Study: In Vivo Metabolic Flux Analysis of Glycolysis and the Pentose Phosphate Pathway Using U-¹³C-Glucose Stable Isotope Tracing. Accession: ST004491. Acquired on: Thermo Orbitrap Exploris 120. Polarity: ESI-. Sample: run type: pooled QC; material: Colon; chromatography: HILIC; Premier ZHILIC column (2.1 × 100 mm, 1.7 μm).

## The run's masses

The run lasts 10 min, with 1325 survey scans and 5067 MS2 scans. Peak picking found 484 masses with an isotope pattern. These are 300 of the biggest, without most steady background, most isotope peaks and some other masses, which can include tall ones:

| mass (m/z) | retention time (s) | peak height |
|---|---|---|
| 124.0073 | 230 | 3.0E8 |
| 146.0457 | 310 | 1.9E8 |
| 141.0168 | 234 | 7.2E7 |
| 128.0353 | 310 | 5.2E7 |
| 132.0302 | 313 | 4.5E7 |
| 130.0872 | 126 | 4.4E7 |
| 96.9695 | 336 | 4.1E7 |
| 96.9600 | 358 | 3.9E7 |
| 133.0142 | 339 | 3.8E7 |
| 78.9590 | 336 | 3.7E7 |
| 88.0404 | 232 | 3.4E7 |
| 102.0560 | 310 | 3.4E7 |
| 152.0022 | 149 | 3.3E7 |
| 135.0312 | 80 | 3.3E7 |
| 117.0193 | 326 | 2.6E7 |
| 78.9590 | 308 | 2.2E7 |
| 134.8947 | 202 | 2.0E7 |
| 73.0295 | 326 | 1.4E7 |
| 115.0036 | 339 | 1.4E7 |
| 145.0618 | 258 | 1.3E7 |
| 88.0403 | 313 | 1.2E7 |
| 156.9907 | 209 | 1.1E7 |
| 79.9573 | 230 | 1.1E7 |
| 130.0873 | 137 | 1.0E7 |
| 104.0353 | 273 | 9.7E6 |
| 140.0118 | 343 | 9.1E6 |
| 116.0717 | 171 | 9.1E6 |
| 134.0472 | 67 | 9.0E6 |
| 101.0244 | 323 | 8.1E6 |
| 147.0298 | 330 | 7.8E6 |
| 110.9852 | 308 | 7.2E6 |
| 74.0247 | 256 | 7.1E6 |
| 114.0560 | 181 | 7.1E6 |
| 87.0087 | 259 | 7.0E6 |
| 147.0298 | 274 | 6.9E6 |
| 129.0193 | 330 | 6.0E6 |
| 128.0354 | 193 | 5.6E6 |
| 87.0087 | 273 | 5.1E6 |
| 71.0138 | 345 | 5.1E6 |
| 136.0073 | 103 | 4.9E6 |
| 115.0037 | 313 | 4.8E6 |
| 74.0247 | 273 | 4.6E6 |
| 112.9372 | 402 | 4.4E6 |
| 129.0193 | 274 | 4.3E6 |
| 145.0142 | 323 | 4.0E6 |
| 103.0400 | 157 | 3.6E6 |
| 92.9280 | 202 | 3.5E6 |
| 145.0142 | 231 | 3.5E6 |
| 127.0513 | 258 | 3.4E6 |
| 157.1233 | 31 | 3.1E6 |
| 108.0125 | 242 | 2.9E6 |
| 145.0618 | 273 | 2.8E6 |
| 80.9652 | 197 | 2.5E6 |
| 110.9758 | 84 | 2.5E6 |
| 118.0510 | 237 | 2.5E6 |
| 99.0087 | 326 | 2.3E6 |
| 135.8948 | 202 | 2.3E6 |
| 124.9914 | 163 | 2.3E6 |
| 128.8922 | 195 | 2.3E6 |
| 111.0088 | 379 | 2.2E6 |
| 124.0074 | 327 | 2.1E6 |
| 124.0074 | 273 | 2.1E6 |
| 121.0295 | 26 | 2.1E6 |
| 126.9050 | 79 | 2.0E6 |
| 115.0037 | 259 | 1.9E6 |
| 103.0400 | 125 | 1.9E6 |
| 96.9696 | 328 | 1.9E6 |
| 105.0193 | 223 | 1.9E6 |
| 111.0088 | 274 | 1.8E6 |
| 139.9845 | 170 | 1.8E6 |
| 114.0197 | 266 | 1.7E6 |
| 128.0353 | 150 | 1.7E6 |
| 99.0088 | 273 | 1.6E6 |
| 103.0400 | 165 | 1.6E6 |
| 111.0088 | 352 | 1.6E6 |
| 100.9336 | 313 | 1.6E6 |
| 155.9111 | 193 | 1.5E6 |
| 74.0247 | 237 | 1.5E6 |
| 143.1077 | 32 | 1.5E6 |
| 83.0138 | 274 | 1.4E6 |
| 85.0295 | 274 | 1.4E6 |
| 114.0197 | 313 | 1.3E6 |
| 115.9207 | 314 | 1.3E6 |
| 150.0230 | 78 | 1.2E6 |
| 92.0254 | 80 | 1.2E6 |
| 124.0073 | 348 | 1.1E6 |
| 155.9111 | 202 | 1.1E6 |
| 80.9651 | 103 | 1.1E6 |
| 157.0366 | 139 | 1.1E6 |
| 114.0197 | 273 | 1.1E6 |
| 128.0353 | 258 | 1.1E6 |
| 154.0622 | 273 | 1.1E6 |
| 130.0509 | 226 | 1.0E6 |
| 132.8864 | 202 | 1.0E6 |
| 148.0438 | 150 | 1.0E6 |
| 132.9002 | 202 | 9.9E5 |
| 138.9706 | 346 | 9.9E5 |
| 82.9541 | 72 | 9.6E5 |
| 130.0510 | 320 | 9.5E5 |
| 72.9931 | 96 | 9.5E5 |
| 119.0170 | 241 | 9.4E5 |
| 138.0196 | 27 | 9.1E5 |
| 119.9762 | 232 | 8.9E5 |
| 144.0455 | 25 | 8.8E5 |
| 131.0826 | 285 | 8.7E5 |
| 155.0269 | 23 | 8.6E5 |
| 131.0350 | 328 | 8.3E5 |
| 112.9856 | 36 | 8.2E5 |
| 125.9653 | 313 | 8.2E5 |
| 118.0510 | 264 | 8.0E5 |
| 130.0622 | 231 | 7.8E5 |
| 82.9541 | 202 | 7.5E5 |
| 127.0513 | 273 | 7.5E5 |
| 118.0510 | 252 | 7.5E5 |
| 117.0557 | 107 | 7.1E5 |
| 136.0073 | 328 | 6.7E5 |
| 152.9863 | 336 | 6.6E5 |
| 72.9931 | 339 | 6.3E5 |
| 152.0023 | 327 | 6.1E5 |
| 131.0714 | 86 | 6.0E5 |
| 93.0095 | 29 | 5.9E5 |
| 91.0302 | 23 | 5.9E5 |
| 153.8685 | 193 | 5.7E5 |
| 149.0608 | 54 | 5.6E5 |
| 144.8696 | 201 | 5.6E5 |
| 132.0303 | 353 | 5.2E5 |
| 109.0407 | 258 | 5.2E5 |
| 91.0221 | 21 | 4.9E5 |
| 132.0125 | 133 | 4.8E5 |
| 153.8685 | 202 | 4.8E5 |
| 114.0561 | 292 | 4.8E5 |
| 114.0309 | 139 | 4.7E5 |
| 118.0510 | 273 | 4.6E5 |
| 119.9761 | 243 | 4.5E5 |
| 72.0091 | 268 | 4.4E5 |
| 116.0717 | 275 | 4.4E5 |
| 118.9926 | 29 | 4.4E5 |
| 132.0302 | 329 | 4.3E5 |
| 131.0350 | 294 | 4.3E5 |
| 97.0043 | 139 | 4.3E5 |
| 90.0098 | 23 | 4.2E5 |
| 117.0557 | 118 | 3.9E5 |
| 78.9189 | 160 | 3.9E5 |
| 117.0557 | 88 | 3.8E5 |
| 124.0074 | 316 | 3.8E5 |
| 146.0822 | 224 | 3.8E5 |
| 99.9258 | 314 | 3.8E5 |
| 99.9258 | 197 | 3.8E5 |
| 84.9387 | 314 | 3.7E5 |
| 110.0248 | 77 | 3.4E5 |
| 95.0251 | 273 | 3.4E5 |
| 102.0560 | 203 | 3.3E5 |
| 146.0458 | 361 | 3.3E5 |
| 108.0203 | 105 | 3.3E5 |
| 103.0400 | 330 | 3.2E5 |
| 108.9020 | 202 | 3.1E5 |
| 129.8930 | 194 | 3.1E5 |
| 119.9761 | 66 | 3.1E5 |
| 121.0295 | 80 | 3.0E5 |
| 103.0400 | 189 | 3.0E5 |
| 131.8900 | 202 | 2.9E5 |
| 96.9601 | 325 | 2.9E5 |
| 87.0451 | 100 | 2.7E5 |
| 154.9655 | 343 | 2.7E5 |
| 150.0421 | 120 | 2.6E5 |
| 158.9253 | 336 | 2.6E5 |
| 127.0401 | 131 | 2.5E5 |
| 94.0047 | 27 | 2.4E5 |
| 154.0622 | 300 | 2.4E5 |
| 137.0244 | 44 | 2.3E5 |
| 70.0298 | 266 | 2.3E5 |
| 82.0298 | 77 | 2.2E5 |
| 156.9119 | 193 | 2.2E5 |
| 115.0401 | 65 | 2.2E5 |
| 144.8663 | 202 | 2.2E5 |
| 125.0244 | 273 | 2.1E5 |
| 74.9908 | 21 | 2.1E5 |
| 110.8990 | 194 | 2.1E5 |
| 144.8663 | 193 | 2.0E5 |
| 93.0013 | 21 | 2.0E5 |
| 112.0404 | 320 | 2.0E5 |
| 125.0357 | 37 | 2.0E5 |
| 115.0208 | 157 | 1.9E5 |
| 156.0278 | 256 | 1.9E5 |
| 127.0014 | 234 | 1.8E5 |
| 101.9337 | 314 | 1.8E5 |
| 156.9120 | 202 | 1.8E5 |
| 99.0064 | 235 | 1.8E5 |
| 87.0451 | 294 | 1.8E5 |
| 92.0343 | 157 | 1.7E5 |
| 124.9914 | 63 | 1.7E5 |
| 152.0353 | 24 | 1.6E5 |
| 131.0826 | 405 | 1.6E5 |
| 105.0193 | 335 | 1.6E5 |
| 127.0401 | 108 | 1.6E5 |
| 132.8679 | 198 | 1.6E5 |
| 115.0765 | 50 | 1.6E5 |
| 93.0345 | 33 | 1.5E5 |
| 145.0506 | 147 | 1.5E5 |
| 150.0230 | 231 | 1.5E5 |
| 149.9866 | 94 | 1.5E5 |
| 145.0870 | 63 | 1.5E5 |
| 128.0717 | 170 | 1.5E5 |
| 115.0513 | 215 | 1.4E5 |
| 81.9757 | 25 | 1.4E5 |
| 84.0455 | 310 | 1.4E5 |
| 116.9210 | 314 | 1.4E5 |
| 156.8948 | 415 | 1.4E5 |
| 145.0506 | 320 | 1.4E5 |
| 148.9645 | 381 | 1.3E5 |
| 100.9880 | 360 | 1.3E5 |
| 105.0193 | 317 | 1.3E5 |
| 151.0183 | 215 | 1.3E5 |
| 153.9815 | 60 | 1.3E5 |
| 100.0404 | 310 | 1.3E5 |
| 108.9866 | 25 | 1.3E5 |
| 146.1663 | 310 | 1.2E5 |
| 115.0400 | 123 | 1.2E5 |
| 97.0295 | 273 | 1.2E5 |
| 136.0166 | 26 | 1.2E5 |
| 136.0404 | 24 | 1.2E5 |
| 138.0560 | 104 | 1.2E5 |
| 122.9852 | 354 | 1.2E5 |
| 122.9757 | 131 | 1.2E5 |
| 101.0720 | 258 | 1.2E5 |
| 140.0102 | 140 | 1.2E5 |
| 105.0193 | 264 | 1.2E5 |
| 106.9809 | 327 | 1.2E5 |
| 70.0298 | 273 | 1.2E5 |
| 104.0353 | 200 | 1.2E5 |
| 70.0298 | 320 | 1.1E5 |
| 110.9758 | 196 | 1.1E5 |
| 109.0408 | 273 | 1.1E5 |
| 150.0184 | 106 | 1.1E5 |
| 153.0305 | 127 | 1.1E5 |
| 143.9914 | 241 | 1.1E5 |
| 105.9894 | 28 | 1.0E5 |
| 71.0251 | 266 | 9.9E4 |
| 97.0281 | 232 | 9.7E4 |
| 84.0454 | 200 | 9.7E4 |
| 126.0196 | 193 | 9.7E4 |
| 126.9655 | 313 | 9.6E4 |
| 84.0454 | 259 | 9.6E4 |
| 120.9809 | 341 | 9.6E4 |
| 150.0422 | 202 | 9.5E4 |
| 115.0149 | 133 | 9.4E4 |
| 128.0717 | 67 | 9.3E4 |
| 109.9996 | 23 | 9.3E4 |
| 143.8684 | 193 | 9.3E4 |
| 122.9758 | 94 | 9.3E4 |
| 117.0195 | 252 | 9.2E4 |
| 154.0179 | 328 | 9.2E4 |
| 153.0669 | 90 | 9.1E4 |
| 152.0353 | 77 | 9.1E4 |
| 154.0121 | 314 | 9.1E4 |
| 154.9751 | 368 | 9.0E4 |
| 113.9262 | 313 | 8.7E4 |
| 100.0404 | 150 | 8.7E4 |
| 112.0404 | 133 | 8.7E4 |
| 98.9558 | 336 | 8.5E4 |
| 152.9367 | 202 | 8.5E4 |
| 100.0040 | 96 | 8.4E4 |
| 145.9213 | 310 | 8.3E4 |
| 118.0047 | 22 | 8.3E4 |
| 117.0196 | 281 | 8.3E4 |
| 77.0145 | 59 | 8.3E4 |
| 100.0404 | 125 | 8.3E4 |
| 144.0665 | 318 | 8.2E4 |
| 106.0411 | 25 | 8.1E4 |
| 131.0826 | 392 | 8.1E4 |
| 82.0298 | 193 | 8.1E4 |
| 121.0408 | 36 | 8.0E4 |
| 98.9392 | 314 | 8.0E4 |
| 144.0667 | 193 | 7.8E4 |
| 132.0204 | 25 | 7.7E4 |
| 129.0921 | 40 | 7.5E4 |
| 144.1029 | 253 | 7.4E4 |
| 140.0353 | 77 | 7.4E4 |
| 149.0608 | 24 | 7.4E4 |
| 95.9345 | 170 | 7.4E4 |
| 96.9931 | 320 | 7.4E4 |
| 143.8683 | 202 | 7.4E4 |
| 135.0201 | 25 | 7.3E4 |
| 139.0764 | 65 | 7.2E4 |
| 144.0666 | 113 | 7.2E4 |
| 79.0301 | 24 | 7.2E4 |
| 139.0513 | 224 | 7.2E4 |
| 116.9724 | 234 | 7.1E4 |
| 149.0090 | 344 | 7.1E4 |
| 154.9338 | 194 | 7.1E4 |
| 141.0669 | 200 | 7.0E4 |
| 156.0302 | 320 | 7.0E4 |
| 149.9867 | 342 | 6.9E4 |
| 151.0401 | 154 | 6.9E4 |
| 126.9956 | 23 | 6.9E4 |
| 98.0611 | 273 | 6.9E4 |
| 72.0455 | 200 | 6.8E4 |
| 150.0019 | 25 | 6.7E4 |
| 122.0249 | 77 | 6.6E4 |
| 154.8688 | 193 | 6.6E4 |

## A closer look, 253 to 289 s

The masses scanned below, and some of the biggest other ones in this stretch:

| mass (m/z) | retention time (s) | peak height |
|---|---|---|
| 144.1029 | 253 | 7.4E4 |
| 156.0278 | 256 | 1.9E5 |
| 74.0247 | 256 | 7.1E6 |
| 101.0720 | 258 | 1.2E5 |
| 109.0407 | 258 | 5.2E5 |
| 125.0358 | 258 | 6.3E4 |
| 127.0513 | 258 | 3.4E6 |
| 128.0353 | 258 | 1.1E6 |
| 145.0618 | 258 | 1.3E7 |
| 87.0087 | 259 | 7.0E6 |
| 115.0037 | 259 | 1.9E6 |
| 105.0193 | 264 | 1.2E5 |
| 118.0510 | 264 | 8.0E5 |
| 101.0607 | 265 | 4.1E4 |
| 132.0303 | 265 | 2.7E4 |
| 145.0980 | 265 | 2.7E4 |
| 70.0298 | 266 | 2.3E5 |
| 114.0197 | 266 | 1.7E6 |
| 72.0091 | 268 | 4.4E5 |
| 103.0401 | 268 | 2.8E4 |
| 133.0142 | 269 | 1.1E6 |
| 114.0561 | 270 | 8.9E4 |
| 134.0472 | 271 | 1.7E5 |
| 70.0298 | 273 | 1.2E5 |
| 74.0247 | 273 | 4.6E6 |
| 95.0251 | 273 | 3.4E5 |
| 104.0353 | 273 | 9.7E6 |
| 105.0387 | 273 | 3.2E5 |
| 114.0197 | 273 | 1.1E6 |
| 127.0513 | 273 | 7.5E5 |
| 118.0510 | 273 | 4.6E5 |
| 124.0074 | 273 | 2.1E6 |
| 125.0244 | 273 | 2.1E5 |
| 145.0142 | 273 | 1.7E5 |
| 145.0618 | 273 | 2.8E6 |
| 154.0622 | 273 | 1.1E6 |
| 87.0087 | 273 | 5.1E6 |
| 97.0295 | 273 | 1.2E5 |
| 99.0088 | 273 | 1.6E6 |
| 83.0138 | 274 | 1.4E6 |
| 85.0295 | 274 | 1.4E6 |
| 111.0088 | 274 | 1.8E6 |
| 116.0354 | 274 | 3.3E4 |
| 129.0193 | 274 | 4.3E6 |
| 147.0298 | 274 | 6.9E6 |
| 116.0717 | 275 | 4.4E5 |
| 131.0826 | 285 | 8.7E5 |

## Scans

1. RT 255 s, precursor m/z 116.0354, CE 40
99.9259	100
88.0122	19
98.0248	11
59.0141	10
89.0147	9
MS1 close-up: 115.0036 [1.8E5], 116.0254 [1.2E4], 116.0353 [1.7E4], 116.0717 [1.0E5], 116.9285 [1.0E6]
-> Ion formula probably C4H6NO3-. The spectrum may be mixed.

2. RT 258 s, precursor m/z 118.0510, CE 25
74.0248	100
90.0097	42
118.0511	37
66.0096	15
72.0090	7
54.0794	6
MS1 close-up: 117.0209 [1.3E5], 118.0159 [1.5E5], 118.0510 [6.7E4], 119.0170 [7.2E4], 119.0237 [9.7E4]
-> Tentatively threonine, CC(O)C(N)C(=O)O or a related isomer (C4H9NO3, [M-H]-). Class: Carboxylic acids and derivatives. The spectrum may be mixed.
Assigned peaks: 72.0090 C2H2NO2-; 74.0248 C2H4NO2-; 118.0511 C4H8NO3- (precursor)
Structure candidates for C4H9NO3 [M-H]-, most likely first: threonine, CC(O)C(N)C(=O)O: 0.40; 1-amino-1,3-dihydroxybutan-2-one, CC(O)C(=O)C(N)O: 0.05; none of these: 0.55

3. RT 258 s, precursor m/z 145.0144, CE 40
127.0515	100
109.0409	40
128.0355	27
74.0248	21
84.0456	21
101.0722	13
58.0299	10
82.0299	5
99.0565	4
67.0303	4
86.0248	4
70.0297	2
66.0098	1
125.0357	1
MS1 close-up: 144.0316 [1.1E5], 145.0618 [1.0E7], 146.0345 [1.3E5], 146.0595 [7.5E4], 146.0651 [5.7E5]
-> Ion formula C5H5O5-; adduct and structure open. Some main peaks are unassigned, so the spectrum may be mixed. The spectrum may be mixed.

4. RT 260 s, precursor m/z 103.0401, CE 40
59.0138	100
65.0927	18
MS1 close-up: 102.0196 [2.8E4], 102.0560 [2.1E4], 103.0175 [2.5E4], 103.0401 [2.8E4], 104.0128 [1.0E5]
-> Ion formula C4H7O3-; adduct and structure open. A better scan would help confirm this. The spectrum may be mixed.
Assigned peaks: 59.0138 C2H3O2-

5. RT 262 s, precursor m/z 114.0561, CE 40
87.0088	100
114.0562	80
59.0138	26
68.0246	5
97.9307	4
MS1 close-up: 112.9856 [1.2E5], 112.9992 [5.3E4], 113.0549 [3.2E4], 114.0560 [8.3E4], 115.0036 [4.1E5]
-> Ion C5H8NO2-, likely [M-H]- of C5H9NO2; structure open.

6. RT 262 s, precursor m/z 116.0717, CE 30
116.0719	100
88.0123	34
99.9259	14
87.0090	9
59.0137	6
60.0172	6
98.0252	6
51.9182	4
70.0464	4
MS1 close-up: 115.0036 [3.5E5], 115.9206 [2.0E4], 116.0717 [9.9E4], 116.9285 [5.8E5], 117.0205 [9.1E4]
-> Ion formula probably C5H10NO2-.

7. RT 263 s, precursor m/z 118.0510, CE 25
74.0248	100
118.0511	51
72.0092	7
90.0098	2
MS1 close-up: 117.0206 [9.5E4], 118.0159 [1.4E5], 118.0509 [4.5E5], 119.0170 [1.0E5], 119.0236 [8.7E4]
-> [M-H]- of C4H9NO3, probably threonine, CC(O)C(N)C(=O)O. Class: Carboxylic acids and derivatives.
Assigned peaks: 72.0092 C2H2NO2-; 74.0248 C2H4NO2- glycinate; 118.0511 C4H8NO3- (precursor)
Structure candidates for C4H9NO3 [M-H]-, most likely first: threonine, CC(O)C(N)C(=O)O: 0.80; 1-amino-1,3-dihydroxybutan-2-one, CC(O)C(=O)C(N)O: 0.04; none of these: 0.16

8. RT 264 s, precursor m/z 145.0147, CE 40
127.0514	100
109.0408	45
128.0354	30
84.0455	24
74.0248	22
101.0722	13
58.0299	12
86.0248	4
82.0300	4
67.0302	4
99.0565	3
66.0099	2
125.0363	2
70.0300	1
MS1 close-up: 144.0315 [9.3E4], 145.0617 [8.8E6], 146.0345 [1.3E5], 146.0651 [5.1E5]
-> Ion formula C5H5O5-; adduct and structure open. Some main peaks are unassigned, so the spectrum may be mixed. The spectrum may be mixed.

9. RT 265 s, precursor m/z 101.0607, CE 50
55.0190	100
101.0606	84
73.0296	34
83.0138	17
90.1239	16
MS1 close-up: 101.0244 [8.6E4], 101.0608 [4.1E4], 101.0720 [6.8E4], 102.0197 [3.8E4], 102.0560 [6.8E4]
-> Ion C5H9O2-, likely [M-H]- of C5H10O2; structure open. The spectrum may be mixed.
Assigned peaks: 55.0190 C3H3O-; 73.0296 C3H5O2-; 101.0606 C5H9O2- (precursor)

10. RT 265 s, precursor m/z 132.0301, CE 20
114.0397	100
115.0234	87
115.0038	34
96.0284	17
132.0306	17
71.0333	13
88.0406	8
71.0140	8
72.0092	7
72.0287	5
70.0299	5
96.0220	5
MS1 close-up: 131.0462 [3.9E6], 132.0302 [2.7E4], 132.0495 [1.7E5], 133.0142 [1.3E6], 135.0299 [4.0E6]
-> Ion formula C4H6NO4-; adduct and structure open. Some main peaks are unassigned, so the spectrum may be mixed. The spectrum may be mixed.

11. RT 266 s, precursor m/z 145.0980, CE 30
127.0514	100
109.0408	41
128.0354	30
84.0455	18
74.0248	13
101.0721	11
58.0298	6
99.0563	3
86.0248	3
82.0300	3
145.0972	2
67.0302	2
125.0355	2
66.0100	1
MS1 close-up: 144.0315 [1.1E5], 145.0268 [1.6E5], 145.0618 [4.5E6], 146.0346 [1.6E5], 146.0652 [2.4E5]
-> Ion formula C6H13N2O2-; adduct and structure open. Some main peaks are unassigned, so the spectrum may be mixed. The spectrum may be mixed.

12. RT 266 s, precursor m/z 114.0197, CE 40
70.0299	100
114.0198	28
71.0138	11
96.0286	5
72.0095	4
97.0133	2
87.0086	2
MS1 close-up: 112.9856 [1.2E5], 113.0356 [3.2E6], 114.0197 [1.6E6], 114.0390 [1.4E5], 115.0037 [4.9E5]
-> Ion formula C4H4NO3-; adduct and structure open.
Assigned peaks: 70.0299 C3H4NO-; 71.0138 C3H3O2-; 72.0095 C2H2NO2-; 114.0198 C4H4NO3- (precursor)

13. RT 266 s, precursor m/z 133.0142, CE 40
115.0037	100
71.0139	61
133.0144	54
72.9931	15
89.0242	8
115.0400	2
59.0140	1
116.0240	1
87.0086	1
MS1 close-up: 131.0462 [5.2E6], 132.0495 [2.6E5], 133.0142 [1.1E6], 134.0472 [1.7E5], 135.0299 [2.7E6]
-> Neutral formula C4H6O5 ([M-H]-); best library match Malic acid, SMILES O=C(O)CC(O)C(=O)O.
Assigned peaks: 71.0139 C3H3O2-; 72.9931 C2HO3-; 87.0086 C3H3O3-; 89.0242 C3H5O3-; 115.0037 C4H3O4-; 133.0144 C4H5O5- (precursor)

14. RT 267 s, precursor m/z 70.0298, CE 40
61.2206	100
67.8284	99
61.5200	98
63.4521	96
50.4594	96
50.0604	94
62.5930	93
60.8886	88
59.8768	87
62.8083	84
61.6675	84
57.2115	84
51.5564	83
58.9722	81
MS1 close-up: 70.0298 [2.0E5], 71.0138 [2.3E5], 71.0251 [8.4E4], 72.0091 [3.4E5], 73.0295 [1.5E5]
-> Elutes with scan 12, which has this ion among its fragments, so it may be a piece broken off in the ion source. From this scan alone: Ion formula probably C3H4NO-. Some main peaks are unassigned, so the spectrum may be mixed.

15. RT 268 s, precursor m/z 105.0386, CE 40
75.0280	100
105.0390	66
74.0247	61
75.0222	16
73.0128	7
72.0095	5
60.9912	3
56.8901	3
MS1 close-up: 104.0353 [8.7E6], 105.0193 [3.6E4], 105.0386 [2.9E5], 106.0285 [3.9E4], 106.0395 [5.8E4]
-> Ion formula C3H6NO3-; adduct and structure open. The selected precursor is its M+1 isotope peak.

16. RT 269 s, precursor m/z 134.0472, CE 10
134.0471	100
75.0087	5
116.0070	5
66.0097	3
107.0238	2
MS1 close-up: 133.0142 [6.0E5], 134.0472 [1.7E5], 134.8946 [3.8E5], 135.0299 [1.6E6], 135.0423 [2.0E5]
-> Ion formula C5H4N5-; adduct and structure open.

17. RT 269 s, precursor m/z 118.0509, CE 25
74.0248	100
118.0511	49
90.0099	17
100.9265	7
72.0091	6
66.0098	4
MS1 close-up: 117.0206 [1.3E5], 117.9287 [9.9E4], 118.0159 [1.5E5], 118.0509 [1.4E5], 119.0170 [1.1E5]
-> [M-H]- of C4H9NO3, probably threonine, CC(O)C(N)C(=O)O. Class: Carboxylic acids and derivatives. The spectrum may be mixed.
Assigned peaks: 72.0091 C2H2NO2-; 74.0248 C2H4NO2- glycinate; 118.0511 C4H8NO3- (precursor)
Structure candidates for C4H9NO3 [M-H]-, most likely first: threonine, CC(O)C(N)C(=O)O: 0.78; 1-amino-1,3-dihydroxybutan-2-one, CC(O)C(=O)C(N)O: 0.04; none of these: 0.18

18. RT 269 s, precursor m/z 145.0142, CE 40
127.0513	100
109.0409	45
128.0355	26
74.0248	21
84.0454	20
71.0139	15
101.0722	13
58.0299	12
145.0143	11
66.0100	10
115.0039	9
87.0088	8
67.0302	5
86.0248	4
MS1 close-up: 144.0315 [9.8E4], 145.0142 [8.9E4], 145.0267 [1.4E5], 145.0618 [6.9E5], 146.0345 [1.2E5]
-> Ion formula C5H5O5-; adduct and structure open. Some main peaks are unassigned, so the spectrum may be mixed. The spectrum may be mixed.

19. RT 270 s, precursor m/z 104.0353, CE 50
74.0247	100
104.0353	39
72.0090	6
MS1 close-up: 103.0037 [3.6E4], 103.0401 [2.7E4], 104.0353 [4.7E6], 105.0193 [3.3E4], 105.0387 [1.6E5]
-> Best structure, with high confidence: SERINE, NC(CO)C(=O)O (C3H7NO3, [M-H]-). Class: Carboxylic acids and derivatives.
Assigned peaks: 72.0090 C2H2NO2-; 74.0247 C2H4NO2- glycinate; 104.0353 C3H6NO3- (precursor)
Structure candidates for C3H7NO3 [M-H]-, most likely first: SERINE, NC(CO)C(=O)O: 0.91; none of these: 0.09

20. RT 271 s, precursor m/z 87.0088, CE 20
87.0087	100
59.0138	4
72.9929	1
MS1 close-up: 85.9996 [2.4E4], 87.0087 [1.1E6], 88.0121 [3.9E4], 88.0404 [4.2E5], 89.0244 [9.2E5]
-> Ion C3H3O3-, likely [M-H]- of C3H4O3; structure open.
Assigned peaks: 59.0138 C2H3O2-; 72.9929 C2HO3-; 87.0087 C3H3O3- (precursor)
Structure candidates for C3H4O3 [M-H]-, most likely first: Glycidic acid, O=C(O)C1CO1: 0.13; Pyruvic acid, CC(=O)C(=O)O: 0.08; none of these: 0.79

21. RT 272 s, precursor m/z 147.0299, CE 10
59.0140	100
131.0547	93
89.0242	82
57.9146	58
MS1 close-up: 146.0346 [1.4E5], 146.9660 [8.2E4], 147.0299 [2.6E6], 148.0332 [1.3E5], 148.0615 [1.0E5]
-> Ion formula C5H7O5-; adduct and structure open.
Assigned peaks: 59.0140 C2H3O2-; 89.0242 C3H5O3-

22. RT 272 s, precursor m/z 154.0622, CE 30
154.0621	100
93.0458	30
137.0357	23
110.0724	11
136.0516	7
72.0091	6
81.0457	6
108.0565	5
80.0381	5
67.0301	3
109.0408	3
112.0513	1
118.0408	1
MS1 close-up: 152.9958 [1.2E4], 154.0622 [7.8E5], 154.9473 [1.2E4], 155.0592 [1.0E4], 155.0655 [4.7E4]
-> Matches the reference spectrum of histidine. Formula C6H9N3O2, ion [M-H]-, structure NC(Cc1c[nH]cn1)C(=O)O. Compound class: Organic acids and derivatives > Carboxylic acids and derivatives.
Assigned peaks: 67.0301 C3H3N2-; 72.0091 C2H2NO2-; 80.0381 C4H4N2-•; 81.0457 C4H5N2- from *Cc1c[nH]cn1; 93.0458 C5H5N2-; 108.0565 C5H6N3-; 109.0408 C5H5N2O-; 110.0724 C5H8N3-; 118.0408 C6H4N3-; 136.0516 C6H6N3O-; 137.0357 C6H5N2O2-; 154.0621 C6H8N3O2- (precursor)

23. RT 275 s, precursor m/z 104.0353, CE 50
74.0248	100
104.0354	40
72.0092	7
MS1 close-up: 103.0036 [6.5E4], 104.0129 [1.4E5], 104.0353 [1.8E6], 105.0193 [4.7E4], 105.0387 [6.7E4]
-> Best structure, with high confidence: SERINE, NC(CO)C(=O)O (C3H7NO3, [M-H]-). Class: Carboxylic acids and derivatives.
Assigned peaks: 72.0092 C2H2NO2-; 74.0248 C2H4NO2- glycinate; 104.0354 C3H6NO3- (precursor)
Structure candidates for C3H7NO3 [M-H]-, most likely first: SERINE, NC(CO)C(=O)O: 0.91; none of these: 0.09

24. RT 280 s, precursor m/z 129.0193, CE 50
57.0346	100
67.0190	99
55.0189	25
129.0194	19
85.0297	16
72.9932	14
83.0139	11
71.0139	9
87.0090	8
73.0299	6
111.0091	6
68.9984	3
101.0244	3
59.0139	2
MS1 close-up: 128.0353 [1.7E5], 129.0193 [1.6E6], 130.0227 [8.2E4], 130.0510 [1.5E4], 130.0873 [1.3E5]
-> Ion formula C5H5O4-; adduct and structure open.
Assigned peaks: 55.0189 C3H3O-; 57.0346 C3H5O-; 67.0190 C4H3O-; 71.0139 C3H3O2-; 72.9932 C2HO3-; 73.0299 C3H5O2-; 83.0139 C4H3O2-; 85.0297 C4H5O2-; 87.0090 C3H3O3-; 111.0091 C5H3O3-; 129.0194 C5H5O4- (precursor)

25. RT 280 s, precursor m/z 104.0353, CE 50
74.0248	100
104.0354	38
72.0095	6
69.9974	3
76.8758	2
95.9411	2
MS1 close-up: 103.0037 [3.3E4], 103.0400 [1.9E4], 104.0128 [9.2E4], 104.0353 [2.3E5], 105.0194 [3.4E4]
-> Ion C3H6NO3-, likely [M-H]- of C3H7NO3; structure open.
Assigned peaks: 72.0095 C2H2NO2-; 74.0248 C2H4NO2-; 104.0354 C3H6NO3- (precursor)
Structure candidates for C3H7NO3 [M-H]-, most likely first: SERINE, NC(CO)C(=O)O: 0.48; 2,3-dihydroxypropanamide, NC(=O)C(O)CO: 0.06; none of these: 0.46

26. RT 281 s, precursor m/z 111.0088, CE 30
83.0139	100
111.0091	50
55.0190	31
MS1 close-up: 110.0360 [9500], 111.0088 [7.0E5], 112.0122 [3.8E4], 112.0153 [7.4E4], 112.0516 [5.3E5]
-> Ion C5H3O3-, likely [M-H]- of C5H4O3; structure open.
Assigned peaks: 55.0190 C3H3O-; 83.0139 C4H3O2-; 111.0091 C5H3O3- (precursor)
Structure candidates for C5H4O3 [M-H]-, most likely first: 3-hydroxy-2H-pyran-2-one, O=c1occcc1O: 0.13; 2-hydroxyfuran-3-carbaldehyde, O=Cc1ccoc1O: 0.06; 5-hydroxyfuran-2-carbaldehyde, O=Cc1ccc(O)o1: 0.06; 3-hydroxyfuran-2-carbaldehyde, O=Cc1occc1O: 0.04; 5-hydroxycyclopent-3-ene-1,2-dione, O=C1C=CC(O)C1=O (in silico): 0.04; none of these: 0.67

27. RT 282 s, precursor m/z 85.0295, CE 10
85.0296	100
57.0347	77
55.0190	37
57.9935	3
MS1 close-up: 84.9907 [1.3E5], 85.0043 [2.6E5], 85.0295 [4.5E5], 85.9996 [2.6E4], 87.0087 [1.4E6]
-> Elutes with scan 24, whose fragments include this mass, so it may be a piece broken off in the ion source. Without that clue: Ion C4H5O2-, likely [M-H]- of C4H6O2; structure open.
Assigned peaks: 55.0190 C3H3O-; 57.0347 C3H5O-; 85.0296 C4H5O2- (precursor)
Structure candidates for C4H6O2 [M-H]-, most likely first: Methacrylic acid, C=C(C)C(=O)O: 0.33; Crotonic acid, CC=CC(=O)O: 0.14; none of these: 0.53

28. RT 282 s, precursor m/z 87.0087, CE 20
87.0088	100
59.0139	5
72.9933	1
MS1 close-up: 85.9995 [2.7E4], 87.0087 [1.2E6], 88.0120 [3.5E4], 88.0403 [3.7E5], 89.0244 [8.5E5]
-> Ion C3H3O3-, likely [M-H]- of C3H4O3; structure open.
Assigned peaks: 59.0139 C2H3O2-; 72.9933 C2HO3-; 87.0088 C3H3O3- (precursor)
Structure candidates for C3H4O3 [M-H]-, most likely first: Glycidic acid, O=C(O)C1CO1: 0.13; Pyruvic acid, CC(=O)C(=O)O: 0.08; none of these: 0.79

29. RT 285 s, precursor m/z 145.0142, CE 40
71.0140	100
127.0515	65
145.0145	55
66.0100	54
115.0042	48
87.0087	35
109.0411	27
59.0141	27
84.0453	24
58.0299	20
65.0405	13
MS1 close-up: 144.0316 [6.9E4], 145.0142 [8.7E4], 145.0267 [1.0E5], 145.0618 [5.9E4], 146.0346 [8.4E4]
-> Ion formula C5H5O5-; adduct and structure open.
Assigned peaks: 59.0141 C2H3O2-; 71.0140 C3H3O2-; 87.0087 C3H3O3-; 115.0042 C4H3O4-; 145.0145 C5H5O5- (precursor)

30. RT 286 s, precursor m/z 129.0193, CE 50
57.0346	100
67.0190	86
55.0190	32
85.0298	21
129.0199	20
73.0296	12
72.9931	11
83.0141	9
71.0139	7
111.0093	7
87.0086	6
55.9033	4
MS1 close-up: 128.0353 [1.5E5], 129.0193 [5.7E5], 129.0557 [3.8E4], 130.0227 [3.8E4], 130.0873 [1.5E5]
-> Ion formula C5H5O4-; adduct and structure open.
Assigned peaks: 55.0190 C3H3O-; 57.0346 C3H5O-; 67.0190 C4H3O-; 71.0139 C3H3O2-; 72.9931 C2HO3-; 73.0296 C3H5O2-; 83.0141 C4H3O2-; 85.0298 C4H5O2-; 87.0086 C3H3O3-; 111.0093 C5H3O3-; 129.0199 C5H5O4- (precursor)

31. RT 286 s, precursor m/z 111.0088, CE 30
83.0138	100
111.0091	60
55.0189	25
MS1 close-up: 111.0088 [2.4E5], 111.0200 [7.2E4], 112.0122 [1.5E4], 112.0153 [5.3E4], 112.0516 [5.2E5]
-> Ion C5H3O3-, likely [M-H]- of C5H4O3; structure open.
Assigned peaks: 55.0189 C3H3O-; 83.0138 C4H3O2-; 111.0091 C5H3O3- (precursor)
Structure candidates for C5H4O3 [M-H]-, most likely first: 3-hydroxy-2H-pyran-2-one, O=c1occcc1O: 0.13; 2-hydroxyfuran-3-carbaldehyde, O=Cc1ccoc1O: 0.06; 5-hydroxyfuran-2-carbaldehyde, O=Cc1ccc(O)o1: 0.06; 3-hydroxyfuran-2-carbaldehyde, O=Cc1occc1O: 0.04; 5-hydroxycyclopent-3-ene-1,2-dione, O=C1C=CC(O)C1=O (in silico): 0.04; none of these: 0.67

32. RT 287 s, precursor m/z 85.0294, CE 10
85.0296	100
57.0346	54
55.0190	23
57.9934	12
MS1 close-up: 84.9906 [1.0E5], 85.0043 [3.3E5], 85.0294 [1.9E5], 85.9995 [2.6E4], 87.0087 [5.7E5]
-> Comes out with scan 24, whose fragments include this mass, so it may be a piece formed before the scan. Going by this scan only: Ion C4H5O2-, likely [M-H]- of C4H6O2; structure open.
Assigned peaks: 55.0190 C3H3O-; 57.0346 C3H5O-; 85.0296 C4H5O2- (precursor)
Structure candidates for C4H6O2 [M-H]-, most likely first: Methacrylic acid, C=C(C)C(=O)O: 0.33; Crotonic acid, CC=CC(=O)O: 0.14; none of these: 0.53

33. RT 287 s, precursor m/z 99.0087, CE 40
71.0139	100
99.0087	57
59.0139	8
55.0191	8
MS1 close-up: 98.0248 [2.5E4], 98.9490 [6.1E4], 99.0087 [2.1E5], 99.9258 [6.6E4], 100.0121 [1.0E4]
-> Ion formula C4H3O3-; adduct and structure open. Possibly formed in the source.
Assigned peaks: 55.0191 C3H3O-; 71.0139 C3H3O2-; 99.0087 C4H3O3- (precursor)

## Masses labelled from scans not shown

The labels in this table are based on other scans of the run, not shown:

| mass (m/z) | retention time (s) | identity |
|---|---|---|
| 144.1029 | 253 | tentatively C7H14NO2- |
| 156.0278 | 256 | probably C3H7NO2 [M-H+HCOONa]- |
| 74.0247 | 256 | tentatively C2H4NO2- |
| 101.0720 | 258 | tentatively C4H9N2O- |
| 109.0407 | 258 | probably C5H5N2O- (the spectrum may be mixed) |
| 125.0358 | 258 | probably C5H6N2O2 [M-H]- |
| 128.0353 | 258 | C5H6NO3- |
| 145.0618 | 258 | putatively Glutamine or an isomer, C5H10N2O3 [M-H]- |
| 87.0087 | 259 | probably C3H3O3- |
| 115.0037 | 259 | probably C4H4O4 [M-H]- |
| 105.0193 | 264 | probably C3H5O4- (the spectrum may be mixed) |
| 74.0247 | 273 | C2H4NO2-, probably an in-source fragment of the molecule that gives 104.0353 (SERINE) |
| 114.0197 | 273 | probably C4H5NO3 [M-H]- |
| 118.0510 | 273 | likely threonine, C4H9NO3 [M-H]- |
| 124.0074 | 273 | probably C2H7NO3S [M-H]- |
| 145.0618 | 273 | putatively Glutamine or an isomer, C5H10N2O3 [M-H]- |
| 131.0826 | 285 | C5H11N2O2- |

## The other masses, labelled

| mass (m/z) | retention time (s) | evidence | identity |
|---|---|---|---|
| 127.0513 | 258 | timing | probably [M-H-H2O]- of the molecule that gives 145.0618 (putatively Glutamine or an isomer) |
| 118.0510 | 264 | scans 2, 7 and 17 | likely threonine, C4H9NO3 [M-H]- |
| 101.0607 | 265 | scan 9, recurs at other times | probably C5H10O2 [M-H]- (the spectrum may be mixed) (perhaps background, or a peak's tail) |
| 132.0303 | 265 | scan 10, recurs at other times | probably C4H6NO4- (the spectrum may be mixed) (perhaps background, or a peak's tail) |
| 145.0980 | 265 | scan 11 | probably C6H13N2O2- (the spectrum may be mixed) |
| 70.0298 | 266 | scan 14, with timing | C3H4NO-, probably an in-source fragment of the molecule that gives 114.0197 (C4H4NO3-) |
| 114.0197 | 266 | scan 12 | C4H4NO3- |
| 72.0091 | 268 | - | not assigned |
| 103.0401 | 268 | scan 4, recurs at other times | probably C4H7O3- (the spectrum may be mixed) (perhaps background, or a peak's tail) |
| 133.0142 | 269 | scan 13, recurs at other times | putatively Malic acid, C4H6O5 [M-H]- (perhaps background, or a peak's tail) |
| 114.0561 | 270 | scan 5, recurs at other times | probably C5H9NO2 [M-H]- (perhaps background, or a peak's tail) |
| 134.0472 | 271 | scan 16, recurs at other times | probably C5H4N5- (perhaps background, or a peak's tail) |
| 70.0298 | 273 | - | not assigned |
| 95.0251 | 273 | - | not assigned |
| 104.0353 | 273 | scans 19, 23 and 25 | SERINE, C3H7NO3 [M-H]- |
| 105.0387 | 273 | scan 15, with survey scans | probably an isotope peak of 104.0353 |
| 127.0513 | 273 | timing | probably [M-H-H2O]- of the molecule that gives 145.0618 (putatively Glutamine or an isomer) |
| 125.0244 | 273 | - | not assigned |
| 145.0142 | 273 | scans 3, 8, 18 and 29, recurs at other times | probably C5H5O5- (the spectrum may be mixed) (perhaps background, or a peak's tail) |
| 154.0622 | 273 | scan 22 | putatively histidine, C6H9N3O2 [M-H]- |
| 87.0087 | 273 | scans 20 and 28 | probably C3H4O3 [M-H]- |
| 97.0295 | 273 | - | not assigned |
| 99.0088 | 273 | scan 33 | C4H3O3- |
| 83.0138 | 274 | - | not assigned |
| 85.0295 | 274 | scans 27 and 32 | probably C4H6O2 [M-H]- |
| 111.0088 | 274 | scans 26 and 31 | probably C5H4O3 [M-H]- |
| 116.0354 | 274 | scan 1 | tentatively C4H6NO3- (the spectrum may be mixed) |
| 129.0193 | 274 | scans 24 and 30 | C5H5O4- |
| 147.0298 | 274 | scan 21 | C5H7O5- |
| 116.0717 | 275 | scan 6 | tentatively C5H10NO2- |

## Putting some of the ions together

- At 258 s, 2 masses probably come from one molecule, putatively Glutamine or an isomer (C5H10N2O3): 145.0618 [M-H]- and 127.0513 [M-H-H2O]-.
- At 273 s, 2 masses probably come from one molecule, SERINE (C3H7NO3): 104.0353 [M-H]- and 74.0247 fragment.
- At 273 s, 2 masses probably come from one molecule, putatively Glutamine or an isomer (C5H10N2O3): 145.0618 [M-H]- and 127.0513 [M-H-H2O]-.